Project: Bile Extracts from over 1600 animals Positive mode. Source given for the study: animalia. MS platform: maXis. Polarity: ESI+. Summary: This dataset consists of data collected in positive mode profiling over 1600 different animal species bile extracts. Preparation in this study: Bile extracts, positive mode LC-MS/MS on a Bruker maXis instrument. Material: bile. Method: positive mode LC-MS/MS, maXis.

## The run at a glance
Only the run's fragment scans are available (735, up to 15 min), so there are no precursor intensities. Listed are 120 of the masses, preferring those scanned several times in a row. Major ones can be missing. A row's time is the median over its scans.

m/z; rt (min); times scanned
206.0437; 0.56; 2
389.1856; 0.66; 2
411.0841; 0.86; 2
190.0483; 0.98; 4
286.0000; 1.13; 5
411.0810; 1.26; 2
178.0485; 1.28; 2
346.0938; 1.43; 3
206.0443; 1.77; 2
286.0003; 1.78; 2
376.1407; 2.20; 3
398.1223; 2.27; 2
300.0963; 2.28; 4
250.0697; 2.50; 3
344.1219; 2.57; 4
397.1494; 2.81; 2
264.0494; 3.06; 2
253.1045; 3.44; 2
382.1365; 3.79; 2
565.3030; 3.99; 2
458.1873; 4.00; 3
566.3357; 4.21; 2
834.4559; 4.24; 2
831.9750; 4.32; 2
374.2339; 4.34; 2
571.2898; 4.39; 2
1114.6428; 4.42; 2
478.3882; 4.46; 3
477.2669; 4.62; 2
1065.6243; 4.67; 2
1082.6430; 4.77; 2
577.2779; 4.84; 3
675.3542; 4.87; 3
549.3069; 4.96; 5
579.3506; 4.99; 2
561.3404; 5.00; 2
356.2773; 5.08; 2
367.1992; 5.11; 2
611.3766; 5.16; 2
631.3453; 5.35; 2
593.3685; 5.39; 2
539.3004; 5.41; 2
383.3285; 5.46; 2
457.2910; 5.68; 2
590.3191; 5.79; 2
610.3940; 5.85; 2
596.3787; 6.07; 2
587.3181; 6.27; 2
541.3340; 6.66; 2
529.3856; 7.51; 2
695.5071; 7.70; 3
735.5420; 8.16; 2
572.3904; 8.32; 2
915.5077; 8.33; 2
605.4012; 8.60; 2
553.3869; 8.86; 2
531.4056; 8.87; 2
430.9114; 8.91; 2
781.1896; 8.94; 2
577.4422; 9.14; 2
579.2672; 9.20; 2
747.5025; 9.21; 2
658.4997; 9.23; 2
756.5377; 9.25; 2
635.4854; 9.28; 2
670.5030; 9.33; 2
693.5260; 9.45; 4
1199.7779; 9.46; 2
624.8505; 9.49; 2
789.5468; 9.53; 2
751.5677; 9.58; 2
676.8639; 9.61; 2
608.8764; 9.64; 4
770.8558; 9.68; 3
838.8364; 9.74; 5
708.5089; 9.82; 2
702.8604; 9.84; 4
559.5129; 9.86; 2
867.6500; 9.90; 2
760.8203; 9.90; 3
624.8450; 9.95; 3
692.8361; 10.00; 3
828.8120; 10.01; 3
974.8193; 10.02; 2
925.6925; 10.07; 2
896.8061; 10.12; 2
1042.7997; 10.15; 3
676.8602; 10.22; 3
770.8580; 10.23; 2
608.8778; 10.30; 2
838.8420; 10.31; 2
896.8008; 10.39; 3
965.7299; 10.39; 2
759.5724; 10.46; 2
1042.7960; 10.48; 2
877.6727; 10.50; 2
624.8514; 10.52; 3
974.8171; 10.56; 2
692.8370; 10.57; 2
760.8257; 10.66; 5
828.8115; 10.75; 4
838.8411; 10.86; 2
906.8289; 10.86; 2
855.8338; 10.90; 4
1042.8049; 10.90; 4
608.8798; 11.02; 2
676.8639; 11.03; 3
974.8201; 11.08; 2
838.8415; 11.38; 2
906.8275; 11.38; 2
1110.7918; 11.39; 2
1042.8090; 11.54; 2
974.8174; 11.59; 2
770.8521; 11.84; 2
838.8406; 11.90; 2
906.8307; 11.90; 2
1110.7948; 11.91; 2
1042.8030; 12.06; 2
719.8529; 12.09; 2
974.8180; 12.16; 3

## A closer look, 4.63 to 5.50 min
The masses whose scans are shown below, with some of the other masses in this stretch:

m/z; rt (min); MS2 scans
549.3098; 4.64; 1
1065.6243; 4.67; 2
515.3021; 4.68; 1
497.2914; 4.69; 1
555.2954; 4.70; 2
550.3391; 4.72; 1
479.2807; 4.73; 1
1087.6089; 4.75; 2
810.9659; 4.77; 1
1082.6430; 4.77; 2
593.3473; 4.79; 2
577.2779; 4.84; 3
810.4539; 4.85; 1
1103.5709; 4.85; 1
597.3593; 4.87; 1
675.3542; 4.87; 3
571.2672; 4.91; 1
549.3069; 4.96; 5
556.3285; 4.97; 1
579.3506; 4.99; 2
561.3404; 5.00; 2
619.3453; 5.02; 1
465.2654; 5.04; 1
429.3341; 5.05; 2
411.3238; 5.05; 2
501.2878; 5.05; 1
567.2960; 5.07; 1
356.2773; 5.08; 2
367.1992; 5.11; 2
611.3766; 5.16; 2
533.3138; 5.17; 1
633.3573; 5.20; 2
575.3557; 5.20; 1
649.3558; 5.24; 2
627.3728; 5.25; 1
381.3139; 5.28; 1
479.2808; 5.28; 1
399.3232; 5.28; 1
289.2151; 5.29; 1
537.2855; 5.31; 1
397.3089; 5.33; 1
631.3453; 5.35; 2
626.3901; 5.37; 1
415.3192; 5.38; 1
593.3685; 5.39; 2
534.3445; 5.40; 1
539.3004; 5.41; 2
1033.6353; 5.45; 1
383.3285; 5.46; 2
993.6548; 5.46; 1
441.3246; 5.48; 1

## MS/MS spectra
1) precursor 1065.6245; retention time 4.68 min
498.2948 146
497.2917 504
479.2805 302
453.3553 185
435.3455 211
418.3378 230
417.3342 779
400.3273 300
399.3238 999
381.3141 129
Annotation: Composition C54H97O16S2+; not identified further.
Chance of each structure for C27H48O8S [2M+H]+:
- 5b-Cyprinol sulfate, CC(CCCC(CO)COS(=O)(=O)O)C1CCC2C3C(O)CC4CC(O)CCC4(C)C3CC(O)C12C: 0.24
- CC(CCCC(CO)COS(=O)(=O)O)C1CCC2C3C(O)CC4CC(O)CCC4(C)C3C(O)CC12C: 0.07
- CC(CCCC(C)(O)COS(=O)(=O)O)C1CCC2C3C(O)CC4CC(O)CCC4(C)C3CC(O)C12C: 0.03
- none of these: 0.66
Peak assignments:
- 417.3342 C27H45O3+
- 399.3238 C27H43O2+
- 381.3141 C27H41O+

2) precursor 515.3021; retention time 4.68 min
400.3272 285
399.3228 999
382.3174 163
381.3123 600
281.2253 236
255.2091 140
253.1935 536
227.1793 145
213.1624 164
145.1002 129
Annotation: Composition C27H47O7S+; not identified further. Some main peaks are unassigned, so the spectrum may be mixed.

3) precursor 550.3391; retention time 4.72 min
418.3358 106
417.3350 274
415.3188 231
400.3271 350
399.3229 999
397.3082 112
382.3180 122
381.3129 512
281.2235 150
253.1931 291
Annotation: Composition C27H52NO8S+; not identified further.

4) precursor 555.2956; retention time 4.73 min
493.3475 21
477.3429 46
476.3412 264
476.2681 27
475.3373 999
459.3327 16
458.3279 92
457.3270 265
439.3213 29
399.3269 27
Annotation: Composition C27H48NaO8S+; not identified further.
Peak assignments:
- 475.3373 C27H48NaO5+
- 457.3270 C27H46NaO4+

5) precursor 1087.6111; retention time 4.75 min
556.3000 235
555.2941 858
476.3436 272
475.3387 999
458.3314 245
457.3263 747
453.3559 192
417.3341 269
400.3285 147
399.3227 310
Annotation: Composition C54H96NaO16S2+; not identified further.

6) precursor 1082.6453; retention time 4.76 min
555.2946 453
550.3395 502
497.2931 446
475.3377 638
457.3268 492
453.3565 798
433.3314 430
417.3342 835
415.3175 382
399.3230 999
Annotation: Composition C54H100NO16S2+; not identified further. This ion alone may not settle the call.
Peak assignments:
- 457.3268 C29H45O4+
- 417.3342 C27H45O3+
- 415.3175 C27H43O3+
- 399.3230 C27H43O2+

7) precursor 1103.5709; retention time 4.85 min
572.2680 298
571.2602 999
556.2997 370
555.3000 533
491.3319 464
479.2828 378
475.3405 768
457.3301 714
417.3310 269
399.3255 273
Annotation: Composition C54H96KO16S2+; not identified further. This ion alone may not settle the call.

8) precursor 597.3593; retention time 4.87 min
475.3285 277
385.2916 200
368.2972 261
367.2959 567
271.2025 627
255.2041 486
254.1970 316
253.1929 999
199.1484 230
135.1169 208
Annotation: Low-mass fragments fit 135.1169 C10H15+. Formula: undetermined. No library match.

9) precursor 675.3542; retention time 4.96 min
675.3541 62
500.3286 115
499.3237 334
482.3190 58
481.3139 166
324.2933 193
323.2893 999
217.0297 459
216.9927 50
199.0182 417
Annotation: Best ion formula, uncertain: C35H56KO10+. This ion alone may not settle the call.
Peak assignments:
- 675.3541 C35H56KO10+ precursor
- 481.3139 C27H45O7+

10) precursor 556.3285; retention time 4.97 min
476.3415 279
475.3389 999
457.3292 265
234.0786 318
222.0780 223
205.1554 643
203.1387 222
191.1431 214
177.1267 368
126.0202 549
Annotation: Best ion formula, uncertain: C29H50NO7S+.
Peak assignments:
- 475.3389 C29H47O5+
- 457.3292 C29H45O4+
- 234.0786 C9H16NO4S+
- 222.0780 C8H16NO4S+
- 191.1431 C13H19O+
- 177.1267 C12H17O+
- 126.0202 C2H8NO3S+

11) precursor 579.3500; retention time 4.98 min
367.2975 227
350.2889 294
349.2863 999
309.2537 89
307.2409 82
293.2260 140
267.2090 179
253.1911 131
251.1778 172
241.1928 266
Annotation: Best ion formula, uncertain: C32H51O9+.
Peak assignments:
- 367.2975 C26H39O+
- 349.2863 C26H37+
- 307.2409 C23H31+
- 293.2260 C22H29+
- 267.2090 C20H27+
- 251.1778 C19H23+
- 241.1928 C18H25+

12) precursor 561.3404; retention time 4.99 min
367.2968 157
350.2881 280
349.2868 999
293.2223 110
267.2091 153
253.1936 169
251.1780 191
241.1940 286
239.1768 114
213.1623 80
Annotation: Best ion formula, uncertain: C32H49O8+.
Peak assignments:
- 367.2968 C26H39O+
- 349.2868 C26H37+
- 267.2091 C20H27+
- 253.1936 C19H25+
- 251.1780 C19H23+
- 241.1940 C18H25+
- 239.1768 C18H23+
- 213.1623 C16H21+

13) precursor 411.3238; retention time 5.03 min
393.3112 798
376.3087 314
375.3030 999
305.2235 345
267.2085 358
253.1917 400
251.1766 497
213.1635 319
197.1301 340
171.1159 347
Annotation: Best ion formula, uncertain: C28H43O2+.
Peak assignments:
- 393.3112 C28H41O+
- 375.3030 C28H39+
- 267.2085 C20H27+
- 251.1766 C19H23+
- 213.1635 C16H21+
- 171.1159 C13H15+

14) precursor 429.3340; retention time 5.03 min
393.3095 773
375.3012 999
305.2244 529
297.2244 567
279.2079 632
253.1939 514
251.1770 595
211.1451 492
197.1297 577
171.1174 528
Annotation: Best ion formula, uncertain: C28H45O3+. Possibly formed in the source. Some main peaks are unassigned, so the spectrum may be mixed.

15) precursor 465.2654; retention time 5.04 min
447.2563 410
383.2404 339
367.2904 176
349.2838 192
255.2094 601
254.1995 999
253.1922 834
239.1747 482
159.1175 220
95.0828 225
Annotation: Likely formula C26H44O7S ([M+H-2H2O]+, ion C26H41O5S+). A better scan would help confirm this.
Chance of each structure for C26H44O7S [M+H-2H2O]+:
- CC(CCC(=O)OCCS(=O)(=O)O)C1CCC2C3C(O)CC4CC(O)CCC4(C)C3CCC12C (in silico): 0.12
- CCOC(=O)CCC(C)C1CCC2C3C(O)CC4CC(OS(=O)(=O)O)CCC4(C)C3CCC12C (in silico): 0.04
- CCC1C(O)C2C3CCC(C(C)CCC(=O)OS(=O)(=O)O)C3(C)CCC2C2(C)CCC(O)CC12: 0.03
- none of these: 0.81
Peak assignments:
- 447.2563 C26H39O4S+
- 383.2404 C25H35OS+
- 255.2094 C19H27+
- 253.1922 C19H25+
- 159.1175 C12H15+

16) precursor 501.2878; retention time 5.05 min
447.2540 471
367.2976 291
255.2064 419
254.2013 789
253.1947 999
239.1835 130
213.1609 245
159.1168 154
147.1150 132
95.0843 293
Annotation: Appears at about the same time as scan 15, and together they fit one molecule, C26H44O7S, as [M+H-2H2O]+ there and [M+H]+ here. That would make the ion C26H45O7S+.
Peak assignments:
- 447.2540 C26H39O4S+
- 253.1947 C19H25+
- 239.1835 C15H27S+
- 159.1168 C12H15+
- 147.1150 C11H15+
- 95.0843 C7H11+

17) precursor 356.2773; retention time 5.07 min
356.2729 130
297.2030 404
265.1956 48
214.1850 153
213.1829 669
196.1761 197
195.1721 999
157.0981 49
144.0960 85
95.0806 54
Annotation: Best ion formula, uncertain: C20H38NO4+. A better scan would help confirm this. Some main peaks are unassigned, so the spectrum may be mixed.

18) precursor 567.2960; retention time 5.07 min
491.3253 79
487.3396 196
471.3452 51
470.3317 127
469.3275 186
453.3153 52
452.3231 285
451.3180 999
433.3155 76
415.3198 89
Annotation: Best ion formula, uncertain: C28H48NaO8S+.
Peak assignments:
- 487.3396 C28H48NaO5+
- 471.3452 C28H48NaO4+
- 469.3275 C28H46NaO4+
- 453.3153 C24H46NaO6+
- 451.3180 C25H48NaO3S+

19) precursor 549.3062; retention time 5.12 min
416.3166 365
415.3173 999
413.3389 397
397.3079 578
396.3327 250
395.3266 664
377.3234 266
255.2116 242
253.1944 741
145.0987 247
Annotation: Likely formula C27H48O9S ([M+H]+, ion C27H49O9S+). A better scan would help confirm this.
Chance of each structure for C27H48O9S [M+H]+:
- 5beta-scymnol sulfate, CC(CCC(O)C(CO)COS(=O)(=O)O)C1CCC2C3C(O)CC4CC(O)CCC4(C)C3CC(O)C12C: 0.31
- CC(CO)C(CCC(C)C1CCC2C3C(O)CC4CC(O)C(O)CC4(C)C3CC(O)C12C)OS(=O)(=O)O: 0.16
- none of these: 0.53
Peak assignments:
- 253.1944 C19H25+

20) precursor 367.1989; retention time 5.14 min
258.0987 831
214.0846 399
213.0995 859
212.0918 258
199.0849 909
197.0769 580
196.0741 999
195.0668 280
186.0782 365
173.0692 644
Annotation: Best ion formula, uncertain: C22H27N2O3+.
Peak assignments:
- 214.0846 C13H12NO2+
- 199.0849 C12H11N2O+
- 196.0741 C13H10NO+
- 173.0692 C10H9N2O+

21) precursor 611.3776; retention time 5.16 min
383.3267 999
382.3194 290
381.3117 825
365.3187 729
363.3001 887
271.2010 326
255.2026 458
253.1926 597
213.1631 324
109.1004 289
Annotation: Best ion formula, uncertain: C33H55O10+.
Peak assignments:
- 383.3267 C27H43O+
- 381.3117 C27H41O+
- 365.3187 C27H41+
- 253.1926 C19H25+
- 213.1631 C16H21+
- 109.1004 C8H13+

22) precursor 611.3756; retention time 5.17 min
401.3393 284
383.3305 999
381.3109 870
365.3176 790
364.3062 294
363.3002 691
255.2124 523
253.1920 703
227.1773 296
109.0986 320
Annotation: Best ion formula, uncertain: C33H55O10+.
Peak assignments:
- 401.3393 C27H45O2+
- 383.3305 C27H43O+
- 381.3109 C27H41O+
- 365.3176 C27H41+
- 255.2124 C19H27+
- 227.1773 C17H23+

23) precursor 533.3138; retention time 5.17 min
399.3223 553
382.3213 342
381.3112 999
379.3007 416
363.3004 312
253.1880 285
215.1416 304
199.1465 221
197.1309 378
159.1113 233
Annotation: Composition C27H49O8S+; not identified further. Some main peaks are unassigned, so the spectrum may be mixed.

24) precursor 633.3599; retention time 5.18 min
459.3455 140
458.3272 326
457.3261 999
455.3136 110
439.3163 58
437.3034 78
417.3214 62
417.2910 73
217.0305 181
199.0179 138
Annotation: Best ion formula, uncertain: C33H54NaO10+.
Peak assignments:
- 457.3261 C27H46NaO4+
- 437.3034 C27H42NaO3+
- 417.3214 C23H45O6+
- 217.0305 C6H10NaO7+

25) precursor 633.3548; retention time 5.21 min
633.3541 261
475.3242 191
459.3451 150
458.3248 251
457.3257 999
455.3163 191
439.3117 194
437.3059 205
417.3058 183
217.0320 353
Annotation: Best ion formula, uncertain: C33H54NaO10+. A better scan would help confirm this.
Peak assignments:
- 633.3541 C33H54NaO10+ precursor
- 457.3257 C27H46NaO4+

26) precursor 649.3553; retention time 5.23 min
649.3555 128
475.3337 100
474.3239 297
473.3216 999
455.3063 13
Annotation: Best ion formula, uncertain: C33H54NaO11+. A better scan would help confirm this.
Peak assignments:
- 649.3555 C33H54NaO11+ precursor
- 473.3216 C27H46NaO5+

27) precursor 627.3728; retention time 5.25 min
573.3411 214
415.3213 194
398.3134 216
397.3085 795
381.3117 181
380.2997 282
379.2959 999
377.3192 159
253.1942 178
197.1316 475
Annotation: Likely formula C33H54O11 ([M+H]+, ion C33H55O11+).
Peak assignments:
- 573.3411 C33H49O8+
- 415.3213 C27H43O3+
- 397.3085 C27H41O2+
- 381.3117 C27H41O+
- 253.1942 C19H25+
- 197.1316 C15H17+

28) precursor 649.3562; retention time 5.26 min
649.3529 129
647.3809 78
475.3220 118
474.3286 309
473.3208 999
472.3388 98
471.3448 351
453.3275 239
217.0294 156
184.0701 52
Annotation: Elutes with scan 27, and together they fit one molecule, C33H54O11, as [M+H]+ there and [M+Na]+ here. So this ion is probably C33H54NaO11+.
Peak assignments:
- 649.3529 C33H54NaO11+ precursor
- 473.3208 C27H46NaO5+

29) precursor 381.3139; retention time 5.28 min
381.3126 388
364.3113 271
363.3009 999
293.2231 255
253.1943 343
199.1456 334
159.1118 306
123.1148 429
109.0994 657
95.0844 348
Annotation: Best ion formula, uncertain: C27H41O+.
Peak assignments:
- 381.3126 C27H41O+ precursor
- 363.3009 C27H39+
- 293.2231 C22H29+
- 253.1943 C19H25+
- 109.0994 C8H13+
- 95.0844 C7H11+

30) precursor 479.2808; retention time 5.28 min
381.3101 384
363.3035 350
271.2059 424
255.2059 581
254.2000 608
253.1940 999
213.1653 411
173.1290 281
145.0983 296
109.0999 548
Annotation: Best ion formula, uncertain: C27H43O5S+. This ion alone may not settle the call.

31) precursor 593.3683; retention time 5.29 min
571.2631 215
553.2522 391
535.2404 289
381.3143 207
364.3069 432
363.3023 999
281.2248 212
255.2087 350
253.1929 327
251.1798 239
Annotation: Best ion formula, uncertain: C33H53O9+.
Peak assignments:
- 381.3143 C27H41O+
- 363.3023 C27H39+
- 281.2248 C21H29+
- 255.2087 C19H27+
- 253.1929 C19H25+
- 251.1798 C19H23+

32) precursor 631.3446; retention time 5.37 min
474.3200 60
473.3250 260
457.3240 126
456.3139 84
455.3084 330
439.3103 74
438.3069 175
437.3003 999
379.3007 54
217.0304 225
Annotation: Likely formula C33H52O10 ([M+Na]+, ion C33H52NaO10+).
Peak assignments:
- 457.3240 C27H46NaO4+
- 455.3084 C27H44NaO4+
- 379.3007 C27H39O+
- 217.0304 C6H10NaO7+

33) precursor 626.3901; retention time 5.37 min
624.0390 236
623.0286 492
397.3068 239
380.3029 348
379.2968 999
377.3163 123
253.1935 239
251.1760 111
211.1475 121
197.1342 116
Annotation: Appears at about the same time as scan 32, and together they fit one molecule, C33H52O10, as [M+Na]+ there and [M+NH4]+ here. That would make the ion C33H56NO10+.

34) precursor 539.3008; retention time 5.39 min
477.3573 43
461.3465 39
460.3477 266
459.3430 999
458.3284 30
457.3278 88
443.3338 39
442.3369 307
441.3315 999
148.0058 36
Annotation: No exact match. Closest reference: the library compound, CC(CCCC(C)(O)COS(=O)(=O)O)C1CCC2C3C(O)CC4CC(O)CCC4(C)C3CC(O)C12C ([M+Na]+ 555.2962), shifted by -15.9949 (-O). So [M+Na]+ of C27H48O7S. Most simply one oxygen fewer (a deoxy form), position undetermined. The scaffold is a hypothesis.
Peak assignments:
- 459.3430 C27H48NaO4+
- 457.3278 C27H46NaO4+
- 441.3315 C27H46NaO3+

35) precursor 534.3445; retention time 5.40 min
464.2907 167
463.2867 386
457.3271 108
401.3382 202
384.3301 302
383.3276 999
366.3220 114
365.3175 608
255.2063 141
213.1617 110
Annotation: Appears at about the same time as scan 34, and together they fit one molecule, C27H48O7S, as [M+Na]+ there and [M+NH4]+ here. So this ion is probably C27H52NO7S+.

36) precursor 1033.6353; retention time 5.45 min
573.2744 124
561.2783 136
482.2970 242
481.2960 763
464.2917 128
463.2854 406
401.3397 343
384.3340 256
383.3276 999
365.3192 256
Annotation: Best ion formula, uncertain: C54H97O14S2+.
Peak assignments:
- 401.3397 C27H45O2+
- 383.3276 C27H43O+
- 365.3192 C27H41+

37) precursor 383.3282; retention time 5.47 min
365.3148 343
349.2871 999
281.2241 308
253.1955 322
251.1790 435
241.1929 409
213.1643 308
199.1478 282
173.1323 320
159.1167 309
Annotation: Composition C27H43O+; not identified further. Likely class: Steroids and steroid derivatives. A better scan would help confirm this.
Chance of each structure for C27H46O3 [M+H-2H2O]+:
- CC(C)=CCCC(C)C1CCC2C3C(O)CC4CC(O)CCC4(C)C3CC(O)C12C: 0.27
- none of these: 0.73
Peak assignments:
- 349.2871 C26H37+
- 281.2241 C21H29+
- 253.1955 C19H25+
- 241.1929 C18H25+
- 213.1643 C16H21+
- 199.1478 C15H19+
- 173.1323 C13H17+
- 159.1167 C12H15+

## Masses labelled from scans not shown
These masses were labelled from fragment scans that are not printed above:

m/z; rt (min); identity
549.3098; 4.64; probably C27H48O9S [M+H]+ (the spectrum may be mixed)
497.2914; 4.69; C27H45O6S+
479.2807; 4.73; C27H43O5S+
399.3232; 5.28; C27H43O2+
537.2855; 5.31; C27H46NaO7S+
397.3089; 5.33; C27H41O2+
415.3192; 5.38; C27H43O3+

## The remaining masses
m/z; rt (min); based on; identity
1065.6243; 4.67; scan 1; C54H97O16S2+
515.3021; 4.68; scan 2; probably C27H47O7S+ (the spectrum may be mixed)
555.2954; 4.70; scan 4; C27H48NaO8S+
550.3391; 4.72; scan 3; probably C27H52NO8S+
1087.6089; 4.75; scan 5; C54H96NaO16S2+
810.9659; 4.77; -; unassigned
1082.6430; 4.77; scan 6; probably C54H100NO16S2+
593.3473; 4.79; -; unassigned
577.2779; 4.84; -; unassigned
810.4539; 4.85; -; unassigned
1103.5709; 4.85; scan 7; probably C54H96KO16S2+
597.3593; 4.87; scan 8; unassigned
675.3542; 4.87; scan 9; tentatively C35H56KO10+
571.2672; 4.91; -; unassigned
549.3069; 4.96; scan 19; probably C27H48O9S [M+H]+
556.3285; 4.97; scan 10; tentatively C29H50NO7S+
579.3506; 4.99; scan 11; tentatively C32H51O9+
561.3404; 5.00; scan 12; tentatively C32H49O8+
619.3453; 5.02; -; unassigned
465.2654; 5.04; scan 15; probably C26H44O7S [M+H-2H2O]+
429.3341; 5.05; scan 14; tentatively C28H45O3+ (the spectrum may be mixed)
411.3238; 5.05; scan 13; tentatively C28H43O2+
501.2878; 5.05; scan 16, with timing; probably [M+H]+ of the molecule that gives 465.2654 (C26H44O7S)
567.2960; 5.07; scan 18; tentatively C28H48NaO8S+
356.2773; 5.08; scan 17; tentatively C20H38NO4+ (the spectrum may be mixed)
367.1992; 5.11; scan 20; tentatively C22H27N2O3+
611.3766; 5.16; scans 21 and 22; tentatively C33H55O10+
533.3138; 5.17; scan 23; probably C27H49O8S+ (the spectrum may be mixed)
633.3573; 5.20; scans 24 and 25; tentatively C33H54NaO10+
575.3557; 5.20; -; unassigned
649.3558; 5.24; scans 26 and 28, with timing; probably [M+Na]+ of the molecule that gives 627.3728 (C33H54O11)
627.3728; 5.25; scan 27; probably C33H54O11 [M+H]+
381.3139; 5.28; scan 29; tentatively C27H41O+
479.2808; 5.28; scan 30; tentatively C27H43O5S+
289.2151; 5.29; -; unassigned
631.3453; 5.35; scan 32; probably C33H52O10 [M+Na]+
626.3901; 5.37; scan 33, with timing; probably [M+NH4]+ of the molecule that gives 631.3453 (C33H52O10)
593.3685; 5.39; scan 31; tentatively C33H53O9+
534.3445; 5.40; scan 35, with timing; probably [M+NH4]+ of the molecule that gives 539.3004 (C27H48O7S)
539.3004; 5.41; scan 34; probably C27H48O7S [M+Na]+
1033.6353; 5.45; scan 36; tentatively C54H97O14S2+
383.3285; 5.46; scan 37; probably C27H43O+
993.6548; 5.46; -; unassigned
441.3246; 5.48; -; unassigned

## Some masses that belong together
- At 5.04 min, 2 masses probably come from one molecule, C26H44O7S: 465.2654 [M+H-2H2O]+ and 501.2878 [M+H]+.
- At 5.25 min, 2 masses probably come from one molecule, C33H54O11: 627.3728 [M+H]+ and 649.3558 [M+Na]+.
- At 5.35 min, 2 masses probably come from one molecule, C33H52O10: 631.3453 [M+Na]+ and 626.3901 [M+NH4]+.
- At 5.41 min, 2 masses probably come from one molecule, C27H48O7S: 539.3004 [M+Na]+ and 534.3445 [M+NH4]+.